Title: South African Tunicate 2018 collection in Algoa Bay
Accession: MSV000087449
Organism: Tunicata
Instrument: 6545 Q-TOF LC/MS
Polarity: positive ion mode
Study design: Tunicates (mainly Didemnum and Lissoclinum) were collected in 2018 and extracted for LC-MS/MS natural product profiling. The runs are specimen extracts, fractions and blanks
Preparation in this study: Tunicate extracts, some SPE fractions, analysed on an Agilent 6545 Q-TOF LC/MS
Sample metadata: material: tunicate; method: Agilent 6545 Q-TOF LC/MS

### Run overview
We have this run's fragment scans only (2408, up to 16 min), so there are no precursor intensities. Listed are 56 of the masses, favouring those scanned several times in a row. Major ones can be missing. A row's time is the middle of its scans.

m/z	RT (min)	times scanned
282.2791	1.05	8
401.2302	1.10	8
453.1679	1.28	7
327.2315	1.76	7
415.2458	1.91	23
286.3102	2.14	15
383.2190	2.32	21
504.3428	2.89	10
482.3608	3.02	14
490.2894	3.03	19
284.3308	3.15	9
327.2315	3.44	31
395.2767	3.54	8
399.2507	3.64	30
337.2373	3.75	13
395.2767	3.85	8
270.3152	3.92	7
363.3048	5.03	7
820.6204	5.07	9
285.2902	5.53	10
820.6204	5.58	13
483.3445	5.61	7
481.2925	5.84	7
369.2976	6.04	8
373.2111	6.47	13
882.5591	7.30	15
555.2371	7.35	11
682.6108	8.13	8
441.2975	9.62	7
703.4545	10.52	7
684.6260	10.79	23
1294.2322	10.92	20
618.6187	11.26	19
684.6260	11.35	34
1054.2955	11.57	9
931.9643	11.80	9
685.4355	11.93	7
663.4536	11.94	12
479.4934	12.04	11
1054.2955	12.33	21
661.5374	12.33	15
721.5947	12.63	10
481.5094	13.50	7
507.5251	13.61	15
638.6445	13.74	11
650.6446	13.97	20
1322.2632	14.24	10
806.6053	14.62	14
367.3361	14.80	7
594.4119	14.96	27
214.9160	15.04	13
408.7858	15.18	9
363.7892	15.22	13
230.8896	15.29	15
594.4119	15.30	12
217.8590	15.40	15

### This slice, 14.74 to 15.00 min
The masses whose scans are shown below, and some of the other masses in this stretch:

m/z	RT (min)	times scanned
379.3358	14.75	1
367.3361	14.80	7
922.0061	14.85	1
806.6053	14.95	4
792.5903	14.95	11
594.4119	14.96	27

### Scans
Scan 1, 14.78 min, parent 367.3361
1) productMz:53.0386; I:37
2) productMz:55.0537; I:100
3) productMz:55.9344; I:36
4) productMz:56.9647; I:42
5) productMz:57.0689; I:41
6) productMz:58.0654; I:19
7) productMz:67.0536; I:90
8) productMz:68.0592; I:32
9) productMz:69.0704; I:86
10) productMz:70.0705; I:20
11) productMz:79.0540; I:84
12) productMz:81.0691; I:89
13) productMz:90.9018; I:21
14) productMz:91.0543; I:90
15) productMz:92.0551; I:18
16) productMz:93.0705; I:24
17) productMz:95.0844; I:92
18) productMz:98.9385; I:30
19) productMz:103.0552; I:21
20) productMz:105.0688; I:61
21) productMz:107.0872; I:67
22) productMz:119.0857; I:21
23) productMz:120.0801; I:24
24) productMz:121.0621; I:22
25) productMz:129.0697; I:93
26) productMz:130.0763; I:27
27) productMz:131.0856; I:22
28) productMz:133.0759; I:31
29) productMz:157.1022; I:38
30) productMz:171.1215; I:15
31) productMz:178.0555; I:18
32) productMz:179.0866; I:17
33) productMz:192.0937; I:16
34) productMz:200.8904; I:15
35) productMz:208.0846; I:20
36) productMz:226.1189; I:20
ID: Fragments with one fitting formula: 133.0759 C8H9N2+, 131.0856 C10H11+, 129.0697 C10H9+, 120.0801 C8H10N+, 119.0857 C9H11+, 93.0705 C7H9+, 91.0543 C7H7+, 81.0691 C6H9+, 79.0540 C6H7+, 69.0704 C5H9+, 67.0536 C5H7+, 58.0654 C3H8N+, 55.0537 C4H7+, 53.0386 C4H5+. Possible markers: 120.0801 (phenylalanine immonium), 91.0543 (benzyl or tropylium). Formula: undetermined. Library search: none.

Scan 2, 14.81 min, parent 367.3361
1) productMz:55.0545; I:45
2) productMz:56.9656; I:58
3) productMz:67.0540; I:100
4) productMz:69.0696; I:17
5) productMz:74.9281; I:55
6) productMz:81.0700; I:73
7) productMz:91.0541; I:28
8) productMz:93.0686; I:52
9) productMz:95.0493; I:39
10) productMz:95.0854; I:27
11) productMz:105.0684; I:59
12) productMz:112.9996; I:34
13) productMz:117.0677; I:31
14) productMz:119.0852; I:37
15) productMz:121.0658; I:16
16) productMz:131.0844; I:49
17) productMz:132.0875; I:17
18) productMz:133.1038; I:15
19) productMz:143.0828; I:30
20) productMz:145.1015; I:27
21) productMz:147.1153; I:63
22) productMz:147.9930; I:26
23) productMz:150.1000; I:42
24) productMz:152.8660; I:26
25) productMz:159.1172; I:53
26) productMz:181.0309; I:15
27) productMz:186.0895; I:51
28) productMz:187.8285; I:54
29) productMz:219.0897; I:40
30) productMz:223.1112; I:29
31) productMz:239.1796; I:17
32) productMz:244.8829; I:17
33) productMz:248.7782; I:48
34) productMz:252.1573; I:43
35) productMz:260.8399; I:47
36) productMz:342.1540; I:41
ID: Tentatively cholest-5-ene-3beta,24-diol, CC(C)C(O)CCC(C)C1CCC2C3CC=C4CC(O)CCC4(C)C3CCC12C or a related isomer (C27H46O2, [M+H-2H2O]+). Some main peaks are unassigned, so the spectrum may be mixed.

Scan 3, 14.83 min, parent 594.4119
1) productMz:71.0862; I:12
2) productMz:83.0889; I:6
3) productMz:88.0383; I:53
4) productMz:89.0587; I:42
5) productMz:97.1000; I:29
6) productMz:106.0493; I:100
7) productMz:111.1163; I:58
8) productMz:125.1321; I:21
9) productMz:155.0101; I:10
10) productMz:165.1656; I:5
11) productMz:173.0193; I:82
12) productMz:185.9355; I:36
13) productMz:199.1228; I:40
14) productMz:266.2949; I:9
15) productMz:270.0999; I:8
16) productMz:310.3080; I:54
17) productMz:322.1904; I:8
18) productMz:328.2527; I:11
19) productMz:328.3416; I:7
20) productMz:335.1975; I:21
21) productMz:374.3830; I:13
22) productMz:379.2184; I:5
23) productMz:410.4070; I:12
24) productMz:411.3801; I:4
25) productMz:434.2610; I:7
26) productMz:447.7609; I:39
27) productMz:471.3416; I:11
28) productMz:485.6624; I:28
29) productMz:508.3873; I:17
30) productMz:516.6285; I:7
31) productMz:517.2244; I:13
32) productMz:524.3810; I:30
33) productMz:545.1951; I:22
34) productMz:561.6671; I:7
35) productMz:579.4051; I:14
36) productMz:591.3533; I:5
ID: Best ion formula, uncertain: C30H61NO8P+. Likely class: Glycerophospholipids.
Peak formulas, by exact mass:
- 471.3416 = C23H52O7P+
- 335.1975 = C16H32O5P+
- 155.0101 = C3H8O5P+
- 125.1321 = C9H17+
- 111.1163 = C8H15+
- 71.0862 = C5H11+

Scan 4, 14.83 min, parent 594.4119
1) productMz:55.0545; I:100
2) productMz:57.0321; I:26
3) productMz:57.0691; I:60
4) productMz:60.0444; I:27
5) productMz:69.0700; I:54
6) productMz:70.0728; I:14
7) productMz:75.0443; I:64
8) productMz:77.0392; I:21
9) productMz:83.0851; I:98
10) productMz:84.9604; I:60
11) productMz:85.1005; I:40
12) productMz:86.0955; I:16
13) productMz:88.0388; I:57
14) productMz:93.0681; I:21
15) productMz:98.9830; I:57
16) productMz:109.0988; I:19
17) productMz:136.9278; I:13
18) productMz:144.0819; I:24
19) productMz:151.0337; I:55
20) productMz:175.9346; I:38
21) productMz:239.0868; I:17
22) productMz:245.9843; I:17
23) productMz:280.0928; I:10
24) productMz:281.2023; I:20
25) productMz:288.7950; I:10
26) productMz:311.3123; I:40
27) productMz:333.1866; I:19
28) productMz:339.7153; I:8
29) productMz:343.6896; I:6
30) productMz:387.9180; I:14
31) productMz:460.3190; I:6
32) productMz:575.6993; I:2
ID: Best ion formula, uncertain: C30H61NO8P+.
Peak formulas, by exact mass:
- 460.3190 = C24H47NO5P+
- 280.0928 = C10H19NO6P+
- 88.0388 = C3H6NO2+
- 86.0955 = C5H12N+
- 85.1005 = C6H13+
- 83.0851 = C6H11+
- 77.0392 = C6H5+
- 75.0443 = C3H7O2+
- 69.0700 = C5H9+
- 60.0444 = C2H6NO+
- 57.0691 = C4H9+
- 55.0545 = C4H7+

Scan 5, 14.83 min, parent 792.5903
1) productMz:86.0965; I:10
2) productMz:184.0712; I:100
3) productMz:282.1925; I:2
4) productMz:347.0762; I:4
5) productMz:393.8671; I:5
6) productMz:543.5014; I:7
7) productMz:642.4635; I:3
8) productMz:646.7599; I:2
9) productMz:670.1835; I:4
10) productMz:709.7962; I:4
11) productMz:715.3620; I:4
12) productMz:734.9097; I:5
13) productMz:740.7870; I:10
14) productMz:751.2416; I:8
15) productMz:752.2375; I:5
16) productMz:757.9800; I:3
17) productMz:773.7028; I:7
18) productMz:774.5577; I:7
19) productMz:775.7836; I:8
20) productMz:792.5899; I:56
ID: Best ion formula, uncertain: C46H83NO7P+.

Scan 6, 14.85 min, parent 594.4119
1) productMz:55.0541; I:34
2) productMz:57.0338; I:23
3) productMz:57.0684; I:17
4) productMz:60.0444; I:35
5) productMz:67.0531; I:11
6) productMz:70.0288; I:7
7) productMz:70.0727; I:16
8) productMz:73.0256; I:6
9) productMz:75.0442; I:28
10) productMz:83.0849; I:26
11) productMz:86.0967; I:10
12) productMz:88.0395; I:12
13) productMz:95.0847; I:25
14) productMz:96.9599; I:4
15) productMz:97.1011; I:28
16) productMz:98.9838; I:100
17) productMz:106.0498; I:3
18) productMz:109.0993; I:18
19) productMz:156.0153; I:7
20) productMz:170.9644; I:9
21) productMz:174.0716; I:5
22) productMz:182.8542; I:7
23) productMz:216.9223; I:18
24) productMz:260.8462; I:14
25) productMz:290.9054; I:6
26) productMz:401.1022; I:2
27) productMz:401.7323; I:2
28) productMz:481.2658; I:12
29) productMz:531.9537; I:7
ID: Best ion formula, uncertain: C30H61NO8P+. Likely class: Glycerophospholipids.
Peak formulas, by exact mass:
- 98.9838 = H4O4P+
- 97.1011 = C7H13+
- 95.0847 = C7H11+
- 83.0849 = C6H11+
- 75.0442 = C3H7O2+
- 57.0338 = C3H5O+
- 55.0541 = C4H7+

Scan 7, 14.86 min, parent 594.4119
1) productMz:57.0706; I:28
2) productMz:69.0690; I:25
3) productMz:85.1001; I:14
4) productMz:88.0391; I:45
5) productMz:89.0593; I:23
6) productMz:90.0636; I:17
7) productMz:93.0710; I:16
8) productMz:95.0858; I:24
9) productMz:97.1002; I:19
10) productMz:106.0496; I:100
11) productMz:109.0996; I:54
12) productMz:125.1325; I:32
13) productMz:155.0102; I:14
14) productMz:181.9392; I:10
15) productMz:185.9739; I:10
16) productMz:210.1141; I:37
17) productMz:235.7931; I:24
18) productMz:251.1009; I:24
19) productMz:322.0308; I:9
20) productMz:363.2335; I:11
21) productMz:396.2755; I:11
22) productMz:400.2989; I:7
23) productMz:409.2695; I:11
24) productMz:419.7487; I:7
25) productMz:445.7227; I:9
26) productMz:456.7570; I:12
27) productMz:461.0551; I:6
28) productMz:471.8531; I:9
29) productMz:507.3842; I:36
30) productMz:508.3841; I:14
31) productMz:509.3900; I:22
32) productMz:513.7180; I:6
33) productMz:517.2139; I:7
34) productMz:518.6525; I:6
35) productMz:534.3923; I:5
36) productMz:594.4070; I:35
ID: Tentatively the lipid PE 25:0 (C30H60NO8P, [M+H]+).
Peak formulas, by exact mass:
- 594.4070 = precursor
- 534.3923 = C28H57NO6P+ (loss of C2H4O2)
- 409.2695 = C20H42O6P+
- 400.2989 = C22H43NO3P+
- 155.0102 = C3H8O5P+
- 125.1325 = C9H17+
- 106.0496 = C3H8NO3+
- 97.1002 = C7H13+
- 95.0858 = C7H11+
- 88.0391 = C3H6NO2+
- 69.0690 = C5H9+
- 57.0706 = C4H9+

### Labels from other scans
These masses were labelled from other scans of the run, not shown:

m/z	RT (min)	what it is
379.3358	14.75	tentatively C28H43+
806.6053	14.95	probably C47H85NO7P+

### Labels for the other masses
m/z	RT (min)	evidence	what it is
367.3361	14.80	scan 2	tentatively cholest-5-ene-3beta,24-diol or an isomer, C27H46O2 [M+H-2H2O]+ (the spectrum may be mixed)
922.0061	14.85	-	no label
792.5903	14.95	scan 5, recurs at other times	tentatively C46H83NO7P+ (perhaps background, or a peak's tail)
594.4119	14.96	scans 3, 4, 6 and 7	tentatively PE 25:0, C30H60NO8P [M+H]+